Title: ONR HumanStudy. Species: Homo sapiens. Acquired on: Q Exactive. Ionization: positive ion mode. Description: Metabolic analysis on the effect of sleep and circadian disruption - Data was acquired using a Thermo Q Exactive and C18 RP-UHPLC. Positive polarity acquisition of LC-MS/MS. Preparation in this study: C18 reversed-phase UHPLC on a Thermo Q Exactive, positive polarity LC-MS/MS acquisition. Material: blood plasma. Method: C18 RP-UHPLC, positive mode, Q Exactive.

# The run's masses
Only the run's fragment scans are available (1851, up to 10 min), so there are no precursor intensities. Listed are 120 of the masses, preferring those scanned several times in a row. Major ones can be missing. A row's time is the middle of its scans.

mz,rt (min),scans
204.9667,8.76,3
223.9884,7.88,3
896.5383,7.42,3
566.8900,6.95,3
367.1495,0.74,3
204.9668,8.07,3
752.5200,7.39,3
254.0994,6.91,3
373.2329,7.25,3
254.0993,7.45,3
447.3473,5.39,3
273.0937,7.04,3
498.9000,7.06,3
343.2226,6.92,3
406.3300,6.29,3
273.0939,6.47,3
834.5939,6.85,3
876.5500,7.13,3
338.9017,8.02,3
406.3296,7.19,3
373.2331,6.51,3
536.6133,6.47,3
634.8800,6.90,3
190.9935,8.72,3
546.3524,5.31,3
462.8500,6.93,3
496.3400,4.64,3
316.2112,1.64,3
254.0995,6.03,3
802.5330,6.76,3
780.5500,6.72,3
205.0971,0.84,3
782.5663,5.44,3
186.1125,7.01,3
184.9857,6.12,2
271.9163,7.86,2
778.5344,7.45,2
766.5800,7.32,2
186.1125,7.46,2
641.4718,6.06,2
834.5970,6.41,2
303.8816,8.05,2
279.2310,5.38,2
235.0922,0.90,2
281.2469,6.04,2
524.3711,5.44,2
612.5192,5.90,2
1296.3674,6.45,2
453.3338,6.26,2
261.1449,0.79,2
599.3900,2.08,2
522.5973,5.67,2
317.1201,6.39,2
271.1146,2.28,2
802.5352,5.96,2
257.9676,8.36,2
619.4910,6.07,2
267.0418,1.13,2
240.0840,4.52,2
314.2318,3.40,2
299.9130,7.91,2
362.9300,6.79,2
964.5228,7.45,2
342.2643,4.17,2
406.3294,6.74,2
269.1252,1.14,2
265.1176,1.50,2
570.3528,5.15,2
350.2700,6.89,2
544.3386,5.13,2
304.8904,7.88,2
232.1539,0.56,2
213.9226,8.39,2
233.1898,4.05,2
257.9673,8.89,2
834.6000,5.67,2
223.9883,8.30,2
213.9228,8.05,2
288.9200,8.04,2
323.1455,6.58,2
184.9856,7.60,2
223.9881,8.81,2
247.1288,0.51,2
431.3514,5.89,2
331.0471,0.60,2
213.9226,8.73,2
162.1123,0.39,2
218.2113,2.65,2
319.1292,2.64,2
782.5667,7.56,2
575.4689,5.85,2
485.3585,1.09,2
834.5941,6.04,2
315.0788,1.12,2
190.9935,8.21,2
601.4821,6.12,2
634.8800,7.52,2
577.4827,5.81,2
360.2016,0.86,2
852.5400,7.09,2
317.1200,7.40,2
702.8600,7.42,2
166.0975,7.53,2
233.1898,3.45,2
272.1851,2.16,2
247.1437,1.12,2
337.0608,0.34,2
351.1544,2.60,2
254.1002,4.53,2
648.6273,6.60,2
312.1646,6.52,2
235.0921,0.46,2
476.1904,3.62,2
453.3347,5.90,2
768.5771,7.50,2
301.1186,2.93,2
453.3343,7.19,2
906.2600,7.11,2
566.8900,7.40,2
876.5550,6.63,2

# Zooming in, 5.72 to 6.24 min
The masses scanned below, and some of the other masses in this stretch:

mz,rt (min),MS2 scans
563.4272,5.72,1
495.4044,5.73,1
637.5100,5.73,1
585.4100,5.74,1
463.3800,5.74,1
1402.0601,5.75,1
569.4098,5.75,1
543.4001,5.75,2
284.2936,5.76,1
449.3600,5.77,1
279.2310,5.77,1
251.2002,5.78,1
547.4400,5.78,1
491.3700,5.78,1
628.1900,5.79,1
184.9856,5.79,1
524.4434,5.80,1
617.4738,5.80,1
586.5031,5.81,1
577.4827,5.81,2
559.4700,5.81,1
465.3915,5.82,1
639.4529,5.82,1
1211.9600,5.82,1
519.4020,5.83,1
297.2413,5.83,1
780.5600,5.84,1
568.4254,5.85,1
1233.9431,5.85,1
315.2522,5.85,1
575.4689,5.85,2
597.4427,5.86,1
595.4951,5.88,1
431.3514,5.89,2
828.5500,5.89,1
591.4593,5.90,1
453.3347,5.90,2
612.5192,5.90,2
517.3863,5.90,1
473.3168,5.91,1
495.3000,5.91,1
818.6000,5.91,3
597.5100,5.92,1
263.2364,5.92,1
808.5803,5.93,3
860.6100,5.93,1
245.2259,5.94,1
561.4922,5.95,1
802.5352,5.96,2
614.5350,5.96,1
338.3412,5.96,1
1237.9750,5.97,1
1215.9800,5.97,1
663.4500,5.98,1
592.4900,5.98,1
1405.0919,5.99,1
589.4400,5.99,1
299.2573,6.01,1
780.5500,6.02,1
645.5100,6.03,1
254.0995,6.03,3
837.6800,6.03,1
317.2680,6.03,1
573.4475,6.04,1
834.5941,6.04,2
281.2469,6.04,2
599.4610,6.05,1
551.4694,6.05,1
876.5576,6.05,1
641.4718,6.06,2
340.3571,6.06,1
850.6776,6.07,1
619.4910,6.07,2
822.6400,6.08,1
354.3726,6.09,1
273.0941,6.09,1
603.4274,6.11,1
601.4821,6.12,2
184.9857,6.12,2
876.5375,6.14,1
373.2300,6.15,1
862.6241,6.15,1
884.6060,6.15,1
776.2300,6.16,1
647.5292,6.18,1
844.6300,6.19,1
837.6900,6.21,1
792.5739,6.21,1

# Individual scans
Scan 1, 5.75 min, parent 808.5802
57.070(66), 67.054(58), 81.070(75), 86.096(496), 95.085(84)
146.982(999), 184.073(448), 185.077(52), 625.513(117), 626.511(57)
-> C44H84NNaO8P+; most likely C44H84NO8P as [M+Na]+. No structure assigned.

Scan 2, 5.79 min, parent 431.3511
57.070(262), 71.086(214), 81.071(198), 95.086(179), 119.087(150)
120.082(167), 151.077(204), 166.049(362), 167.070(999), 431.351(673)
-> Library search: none. No formula scored well. Low-mass fragments fit 120.082 C8H10N+, 95.086 C7H11+, 81.071 C6H9+, 71.086 C5H11+, 57.070 C4H9+. Often a marker: 120.082 (phenylalanine immonium); isomers are possible.

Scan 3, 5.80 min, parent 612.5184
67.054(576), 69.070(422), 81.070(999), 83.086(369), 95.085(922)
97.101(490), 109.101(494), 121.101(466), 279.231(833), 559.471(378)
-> Probably FA 36:3;O4, C36H66O6, as [M+NH4]+.

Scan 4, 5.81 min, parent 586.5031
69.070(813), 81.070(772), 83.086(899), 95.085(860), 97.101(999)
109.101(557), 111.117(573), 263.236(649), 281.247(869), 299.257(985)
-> Fragments: 299.257 C18H35O3+, 281.247 C18H33O2+, 97.101 C7H13+, 83.086 C6H11+. Ion formula probably C34H68NO6+.

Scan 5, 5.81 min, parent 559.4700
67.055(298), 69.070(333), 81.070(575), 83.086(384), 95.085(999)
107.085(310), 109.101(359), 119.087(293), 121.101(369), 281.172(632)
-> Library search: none. No formula scored well. Low-mass fragments fit 121.101 C9H13+, 109.101 C8H13+, 95.085 C7H11+, 83.086 C6H11+, 81.070 C6H9+.

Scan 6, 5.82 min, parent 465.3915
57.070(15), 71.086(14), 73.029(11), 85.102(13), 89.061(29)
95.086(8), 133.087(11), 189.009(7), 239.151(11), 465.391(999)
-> C27H54NaO4+; most likely C27H54O4 as [M+Na]+. No structure assigned. Class: Fatty Acyls. This ion alone may not settle the call.

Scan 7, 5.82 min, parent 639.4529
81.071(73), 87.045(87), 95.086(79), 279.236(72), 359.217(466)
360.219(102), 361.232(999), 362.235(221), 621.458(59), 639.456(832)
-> Comes out with scan 3, and the two masses fit one molecule, C36H66O6, as [M+NH4]+ there and [M+2Na-H]+ here. From this scan alone: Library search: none. No formula scored well. Low-mass fragments fit 95.086 C7H11+, 87.045 C4H7O2+, 81.071 C6H9+.

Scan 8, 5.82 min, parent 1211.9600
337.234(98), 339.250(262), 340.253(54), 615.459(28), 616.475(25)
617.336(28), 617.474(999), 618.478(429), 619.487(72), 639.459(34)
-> Elutes with scan 3, and the two masses fit one molecule, C36H66O6, as [M+NH4]+ there and [2M+Na]+ here. The ion is then C72H132NaO12+.

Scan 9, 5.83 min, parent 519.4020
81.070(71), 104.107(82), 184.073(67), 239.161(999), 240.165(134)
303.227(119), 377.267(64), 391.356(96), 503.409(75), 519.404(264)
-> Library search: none. No formula scored well. Low-mass fragments fit 104.107 C5H14NO+, 81.070 C6H9+.

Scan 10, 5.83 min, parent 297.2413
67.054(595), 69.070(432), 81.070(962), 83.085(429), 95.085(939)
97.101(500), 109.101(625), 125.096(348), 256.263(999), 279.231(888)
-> Fragment formulas: 95.085 C7H11+, 81.070 C6H9+. Ion formula C18H33O3+; adduct and structure open.

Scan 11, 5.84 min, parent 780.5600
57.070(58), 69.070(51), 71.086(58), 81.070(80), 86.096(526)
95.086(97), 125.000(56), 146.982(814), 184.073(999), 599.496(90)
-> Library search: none. No formula scored well. Low-mass fragments fit 95.086 C7H11+, 86.096 C5H12N+, 81.070 C6H9+, 71.086 C5H11+, 57.070 C4H9+.

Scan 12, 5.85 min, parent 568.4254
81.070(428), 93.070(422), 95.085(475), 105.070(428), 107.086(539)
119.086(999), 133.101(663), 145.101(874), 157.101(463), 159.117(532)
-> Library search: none. No formula scored well. Low-mass fragments fit 159.117 C12H15+, 145.101 C11H13+, 133.101 C10H13+, 119.086 C9H11+, 107.086 C8H11+.

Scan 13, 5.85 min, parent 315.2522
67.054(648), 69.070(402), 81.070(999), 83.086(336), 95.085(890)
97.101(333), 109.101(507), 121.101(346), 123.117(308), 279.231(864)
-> C18H35O4+; most likely C18H34O4 as [M+H]+. No structure assigned. Class: Fatty Acyls.

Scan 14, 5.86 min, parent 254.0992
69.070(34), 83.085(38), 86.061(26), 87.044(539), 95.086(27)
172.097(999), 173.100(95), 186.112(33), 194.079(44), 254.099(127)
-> Fragments: 194.079 C8H13NNaO3+, 172.097 C8H14NO3+, 87.044 C4H7O2+. [M+Na]+ of C10H17NO5; best candidate, uncertain: 2-[acetyl(2-acetyloxyethyl)amino]ethyl acetate, CC(=O)OCCN(CCOC(C)=O)C(C)=O. Class: Carboxylic acids and derivatives.
Candidates for C10H17NO5 [M+Na]+, with the chance of each: 2-[acetyl(2-acetyloxyethyl)amino]ethyl acetate, CC(=O)OCCN(CCOC(C)=O)C(C)=O: 0.64 | something else: 0.36

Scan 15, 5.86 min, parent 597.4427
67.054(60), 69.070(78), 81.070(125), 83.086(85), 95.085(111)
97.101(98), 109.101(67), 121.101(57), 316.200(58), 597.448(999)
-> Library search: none. No formula scored well. Low-mass fragments fit 97.101 C7H13+, 95.085 C7H11+, 83.086 C6H11+, 81.070 C6H9+, 69.070 C5H9+.

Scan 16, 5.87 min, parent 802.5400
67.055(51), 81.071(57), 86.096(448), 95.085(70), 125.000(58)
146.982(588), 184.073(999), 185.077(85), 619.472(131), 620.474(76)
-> Fragment formulas: 620.474 C35H68NNaO4P+, 146.982 C2H5NaO4P+, 86.096 C5H12N+. Ion formula probably C44H78NNaO8P+.

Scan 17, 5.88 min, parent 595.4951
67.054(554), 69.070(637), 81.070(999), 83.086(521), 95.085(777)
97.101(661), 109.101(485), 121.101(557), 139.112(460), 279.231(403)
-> Elutes with scan 3, and the two masses fit one molecule, C36H66O6, as [M+NH4]+ there and [M+H]+ here. The ion is then C36H67O6+.

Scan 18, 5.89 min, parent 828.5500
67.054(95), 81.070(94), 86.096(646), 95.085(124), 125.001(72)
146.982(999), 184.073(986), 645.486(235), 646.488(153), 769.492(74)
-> Ion formula probably C46H80NNaO8P+. Class: Glycerophospholipids.

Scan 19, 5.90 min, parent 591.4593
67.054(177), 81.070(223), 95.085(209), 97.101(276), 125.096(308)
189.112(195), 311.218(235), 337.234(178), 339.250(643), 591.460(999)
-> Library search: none. Candidate ion formulas, none certain: C34H64NaO6+ 0.11. Low-mass fragments fit 97.101 C7H13+, 95.085 C7H11+, 81.070 C6H9+, 67.054 C5H7+.

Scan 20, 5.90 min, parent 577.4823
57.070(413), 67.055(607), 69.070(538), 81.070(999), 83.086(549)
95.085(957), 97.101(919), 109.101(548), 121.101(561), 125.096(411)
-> Ion formula probably C36H65O5+.

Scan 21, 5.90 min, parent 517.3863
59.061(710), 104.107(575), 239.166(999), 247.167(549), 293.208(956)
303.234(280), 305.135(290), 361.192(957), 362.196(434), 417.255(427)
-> Ion formula C30H54NaO5+; adduct and structure open. This scan alone may not settle the call.

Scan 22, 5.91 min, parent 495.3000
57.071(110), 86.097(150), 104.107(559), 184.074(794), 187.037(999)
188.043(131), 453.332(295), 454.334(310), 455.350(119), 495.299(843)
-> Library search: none. No formula scored well. Low-mass fragments fit 104.107 C5H14NO+, 86.097 C5H12N+, 57.071 C4H9+. Often a marker: 104.107 (choline); isomers are possible.

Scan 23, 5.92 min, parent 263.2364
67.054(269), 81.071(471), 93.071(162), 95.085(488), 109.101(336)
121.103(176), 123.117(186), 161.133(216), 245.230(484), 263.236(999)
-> Ion formula C18H31O+; adduct and structure open.

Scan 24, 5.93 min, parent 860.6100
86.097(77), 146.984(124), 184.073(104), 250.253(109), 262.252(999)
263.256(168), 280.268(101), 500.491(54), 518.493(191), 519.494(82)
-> A weak lead: Hex2Cer 34:2;O2, C46H85NO13, [M+H]+.

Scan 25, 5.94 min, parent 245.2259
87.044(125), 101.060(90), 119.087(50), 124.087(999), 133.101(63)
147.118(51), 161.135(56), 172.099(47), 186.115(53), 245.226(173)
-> Ion formula C18H29+; adduct and structure open. This ion alone may not settle the call. Much of the strong signal is not assigned to this ion.

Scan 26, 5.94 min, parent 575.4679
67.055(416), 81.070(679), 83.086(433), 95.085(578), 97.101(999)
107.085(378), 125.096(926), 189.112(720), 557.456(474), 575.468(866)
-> C36H63O5+; most likely C36H62O5 as [M+H]+. No structure assigned.

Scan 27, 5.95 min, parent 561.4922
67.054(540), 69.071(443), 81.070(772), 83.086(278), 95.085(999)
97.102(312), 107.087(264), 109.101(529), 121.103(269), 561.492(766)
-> Ion formula C36H65O4+; adduct and structure open.
Candidates for C36H66O5 [M+H-H2O]+, with the chance of each: CCCCCCC(O)CC=CCCCCCCCC(=O)OC(=O)CCCCCCCC=CCC(O)CCCCCC: 0.04 | CCCCCC=CCC(CCCCCCCCC(=O)O)OC(CC=CCCCCC)CCCCCCCCC(=O)O: 0.04 | CCCCCCC(CC=CCCCCCCCC(=O)O)OC(CC=CCCCCCCCC(=O)O)CCCCCC: 0.04 | CCCCCCC(O)CC=CCCCCCCCC(=O)OC(CC=CCCCCCCCC(=O)O)CCCCCC: 0.03 | something else: 0.85

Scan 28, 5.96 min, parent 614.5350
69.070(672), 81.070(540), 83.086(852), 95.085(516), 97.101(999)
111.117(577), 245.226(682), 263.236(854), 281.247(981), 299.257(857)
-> Ion formula probably C36H72NO6+.

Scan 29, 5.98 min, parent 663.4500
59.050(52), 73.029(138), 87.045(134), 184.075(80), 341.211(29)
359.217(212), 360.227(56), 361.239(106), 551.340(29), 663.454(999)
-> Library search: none. No formula scored well. Low-mass fragments fit 87.045 C4H7O2+, 73.029 C3H5O2+, 59.050 C3H7O+.

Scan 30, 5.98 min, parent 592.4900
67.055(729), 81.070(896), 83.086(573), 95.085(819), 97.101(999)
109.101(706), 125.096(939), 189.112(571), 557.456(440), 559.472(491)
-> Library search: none. No formula scored well. Precursor loses H2O + NH3 to 557.456. Low-mass fragments fit 109.101 C8H13+, 97.101 C7H13+, 95.085 C7H11+, 81.070 C6H9+, 67.055 C5H7+.

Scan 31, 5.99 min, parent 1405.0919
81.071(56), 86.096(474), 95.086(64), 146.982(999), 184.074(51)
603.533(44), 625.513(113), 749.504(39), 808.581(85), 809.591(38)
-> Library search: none. No formula scored well. Low-mass fragments fit 95.086 C7H11+, 86.096 C5H12N+, 81.071 C6H9+.

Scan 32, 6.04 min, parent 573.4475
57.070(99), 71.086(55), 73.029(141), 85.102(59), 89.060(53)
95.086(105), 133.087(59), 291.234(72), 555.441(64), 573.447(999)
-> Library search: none. Candidate ion formulas, none certain: C31H61N2O7+ 0.16. Low-mass fragments fit 95.086 C7H11+, 85.102 C6H13+, 73.029 C3H5O2+, 71.086 C5H11+, 57.070 C4H9+.

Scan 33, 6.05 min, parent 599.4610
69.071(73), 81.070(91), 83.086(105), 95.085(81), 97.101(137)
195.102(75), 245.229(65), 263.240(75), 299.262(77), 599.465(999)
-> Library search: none. No formula scored well. Low-mass fragments fit 97.101 C7H13+, 95.085 C7H11+, 83.086 C6H11+, 81.070 C6H9+, 69.071 C5H9+.

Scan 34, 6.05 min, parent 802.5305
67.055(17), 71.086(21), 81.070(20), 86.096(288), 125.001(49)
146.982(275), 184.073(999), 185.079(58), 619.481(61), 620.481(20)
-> Fragments: 146.982 C2H5NaO4P+, 86.096 C5H12N+. Ion formula probably C44H78NNaO8P+. Class: Glycerophospholipids.

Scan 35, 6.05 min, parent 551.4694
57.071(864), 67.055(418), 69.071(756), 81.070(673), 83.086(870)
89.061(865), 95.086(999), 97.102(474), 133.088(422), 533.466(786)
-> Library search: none. No formula scored well. Low-mass fragments fit 95.086 C7H11+, 89.061 C4H9O2+, 83.086 C6H11+, 69.071 C5H9+, 57.071 C4H9+. Often a marker: 89.061 (polyethylene glycol unit); isomers are possible.

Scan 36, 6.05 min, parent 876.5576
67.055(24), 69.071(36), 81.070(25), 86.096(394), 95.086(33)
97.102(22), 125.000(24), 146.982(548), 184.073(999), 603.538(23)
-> Ion formula probably C50H80NNaO8P+. This ion alone may not settle the call.

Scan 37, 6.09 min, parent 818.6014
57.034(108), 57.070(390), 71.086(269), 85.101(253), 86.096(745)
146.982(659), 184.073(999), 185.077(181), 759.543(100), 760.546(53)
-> Ion formula probably C48H85NO7P+. The call may need more than this one scan.

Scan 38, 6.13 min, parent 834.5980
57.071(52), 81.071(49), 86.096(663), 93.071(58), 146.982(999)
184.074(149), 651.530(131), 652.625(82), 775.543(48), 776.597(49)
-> C46H86NNaO8P+; most likely C46H86NO8P as [M+Na]+. No structure assigned. Class: Glycerophospholipids.

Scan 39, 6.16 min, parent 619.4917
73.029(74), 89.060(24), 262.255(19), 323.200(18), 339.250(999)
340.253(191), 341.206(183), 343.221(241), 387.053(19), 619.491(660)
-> Ion formula probably C38H67O6+. This ion alone may not settle the call.

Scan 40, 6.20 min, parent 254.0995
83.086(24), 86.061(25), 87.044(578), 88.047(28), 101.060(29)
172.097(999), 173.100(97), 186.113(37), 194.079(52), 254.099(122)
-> Assigned ions: 194.079 C8H13NNaO3+, 172.097 C8H14NO3+, 87.044 C4H7O2+. [M+Na]+ of C10H17NO5; best candidate, uncertain: 2-[acetyl(2-acetyloxyethyl)amino]ethyl acetate, CC(=O)OCCN(CCOC(C)=O)C(C)=O.
Candidates for C10H17NO5 [M+Na]+, with the chance of each: 2-[acetyl(2-acetyloxyethyl)amino]ethyl acetate, CC(=O)OCCN(CCOC(C)=O)C(C)=O: 0.65 | something else: 0.35

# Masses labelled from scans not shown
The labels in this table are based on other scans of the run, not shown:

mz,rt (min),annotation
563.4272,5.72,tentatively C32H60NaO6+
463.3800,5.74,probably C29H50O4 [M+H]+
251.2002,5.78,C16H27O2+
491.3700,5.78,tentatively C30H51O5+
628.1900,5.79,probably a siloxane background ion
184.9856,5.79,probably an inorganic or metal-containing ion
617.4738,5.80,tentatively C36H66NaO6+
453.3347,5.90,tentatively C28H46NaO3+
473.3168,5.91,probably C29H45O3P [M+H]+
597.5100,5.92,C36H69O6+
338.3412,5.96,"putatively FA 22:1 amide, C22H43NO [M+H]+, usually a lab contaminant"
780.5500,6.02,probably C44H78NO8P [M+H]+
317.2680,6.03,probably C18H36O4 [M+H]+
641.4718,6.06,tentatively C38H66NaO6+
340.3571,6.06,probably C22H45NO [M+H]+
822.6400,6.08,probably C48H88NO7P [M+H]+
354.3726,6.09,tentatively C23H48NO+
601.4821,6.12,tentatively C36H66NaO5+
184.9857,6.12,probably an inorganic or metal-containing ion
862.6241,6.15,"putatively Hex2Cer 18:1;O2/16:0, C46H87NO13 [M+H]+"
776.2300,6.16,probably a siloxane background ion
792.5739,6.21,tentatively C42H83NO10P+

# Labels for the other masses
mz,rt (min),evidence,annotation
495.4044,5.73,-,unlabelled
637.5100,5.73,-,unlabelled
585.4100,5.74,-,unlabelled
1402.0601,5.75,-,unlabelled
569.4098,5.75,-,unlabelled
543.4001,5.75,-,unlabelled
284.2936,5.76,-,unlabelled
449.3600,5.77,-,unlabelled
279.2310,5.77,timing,probably [M+H-2H2O]+ of the molecule that gives 315.2522 (C18H34O4)
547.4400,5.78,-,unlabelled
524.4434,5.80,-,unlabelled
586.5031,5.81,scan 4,tentatively C34H68NO6+
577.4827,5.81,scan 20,tentatively C36H65O5+
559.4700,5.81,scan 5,unlabelled
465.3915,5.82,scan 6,probably C27H54O4 [M+Na]+
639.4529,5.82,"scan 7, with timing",probably [M+2Na-H]+ of the molecule that gives 612.5192 (likely FA 36:3;O4)
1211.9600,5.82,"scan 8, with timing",probably [2M+Na]+ of the molecule that gives 612.5192 (likely FA 36:3;O4)
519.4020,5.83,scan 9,unlabelled
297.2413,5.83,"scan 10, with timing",probably [M+H-H2O]+ of the molecule that gives 315.2522 (C18H34O4)
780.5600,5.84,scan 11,unlabelled
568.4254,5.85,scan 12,unlabelled
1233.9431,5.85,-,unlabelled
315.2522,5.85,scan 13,probably C18H34O4 [M+H]+
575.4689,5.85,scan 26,probably C36H62O5 [M+H]+
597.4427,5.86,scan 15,unlabelled
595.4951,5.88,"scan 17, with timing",probably [M+H]+ of the molecule that gives 612.5192 (likely FA 36:3;O4)
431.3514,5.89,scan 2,unlabelled
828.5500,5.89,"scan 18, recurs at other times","tentatively C46H80NNaO8P+ (perhaps background, or a peak's tail)"
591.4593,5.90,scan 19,unlabelled
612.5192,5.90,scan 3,"likely FA 36:3;O4, C36H66O6 [M+NH4]+"
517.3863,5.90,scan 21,probably C30H54NaO5+
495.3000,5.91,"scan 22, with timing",probably [M+Na]+ of the molecule that gives 473.3168 (C29H45O3P)
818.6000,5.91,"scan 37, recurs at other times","tentatively C48H85NO7P+ (perhaps background, or a peak's tail)"
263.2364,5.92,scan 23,C18H31O+
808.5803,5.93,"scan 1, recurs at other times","probably C44H84NO8P [M+Na]+ (perhaps background, or a peak's tail)"
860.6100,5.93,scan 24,"tentatively Hex2Cer 34:2;O2, C46H85NO13 [M+H]+"
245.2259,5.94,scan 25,probably C18H29+ (the spectrum may be mixed)
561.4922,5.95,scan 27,C36H65O4+
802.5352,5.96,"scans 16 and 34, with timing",probably [M+Na]+ of the molecule that gives 780.5500 (C44H78NO8P)
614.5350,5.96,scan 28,tentatively C36H72NO6+
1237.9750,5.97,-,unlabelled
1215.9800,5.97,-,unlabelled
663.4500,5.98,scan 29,unlabelled
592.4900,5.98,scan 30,unlabelled
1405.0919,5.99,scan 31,unlabelled
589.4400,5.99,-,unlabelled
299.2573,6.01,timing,probably [M+H-H2O]+ of the molecule that gives 317.2680 (C18H36O4)
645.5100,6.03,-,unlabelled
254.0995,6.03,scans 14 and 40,"tentatively 2-[acetyl(2-acetyloxyethyl)amino]ethyl acetate, C10H17NO5 [M+Na]+, usually a lab contaminant"
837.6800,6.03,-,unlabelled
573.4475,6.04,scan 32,unlabelled
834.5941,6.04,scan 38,probably C46H86NO8P [M+Na]+
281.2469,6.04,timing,probably [M+H-2H2O]+ of the molecule that gives 317.2680 (C18H36O4)
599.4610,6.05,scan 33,unlabelled
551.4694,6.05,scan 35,unlabelled
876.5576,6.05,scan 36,tentatively C50H80NNaO8P+
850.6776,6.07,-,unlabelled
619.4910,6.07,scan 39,tentatively C38H67O6+
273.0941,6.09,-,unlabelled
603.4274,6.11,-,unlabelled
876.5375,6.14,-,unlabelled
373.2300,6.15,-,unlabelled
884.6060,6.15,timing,probably [M+Na]+ of the molecule that gives 862.6241 (putatively Hex2Cer 18:1;O2/16:0)
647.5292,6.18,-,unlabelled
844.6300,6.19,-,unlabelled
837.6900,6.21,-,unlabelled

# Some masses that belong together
- At 5.85 min, 3 masses probably come from one molecule, C18H34O4: 315.2522 [M+H]+, 297.2413 [M+H-H2O]+ and 279.2310 [M+H-2H2O]+.
- At 5.90 min, 4 masses probably come from one molecule, likely FA 36:3;O4 (C36H66O6): 612.5192 [M+NH4]+, 595.4951 [M+H]+, 639.4529 [M+2Na-H]+ and 1211.9600 [2M+Na]+.
- At 5.91 min, 2 masses probably come from one molecule, C29H45O3P: 473.3168 [M+H]+ and 495.3000 [M+Na]+.
- At 6.02 min, 2 masses probably come from one molecule, C44H78NO8P: 780.5500 [M+H]+ and 802.5352 [M+Na]+.
- At 6.03 min, 3 masses probably come from one molecule, C18H36O4: 317.2680 [M+H]+, 299.2573 [M+H-H2O]+ and 281.2469 [M+H-2H2O]+.
- At 6.15 min, 2 masses probably come from one molecule, putatively Hex2Cer 18:1;O2/16:0 (C46H87NO13): 862.6241 [M+H]+ and 884.6060 [M+Na]+.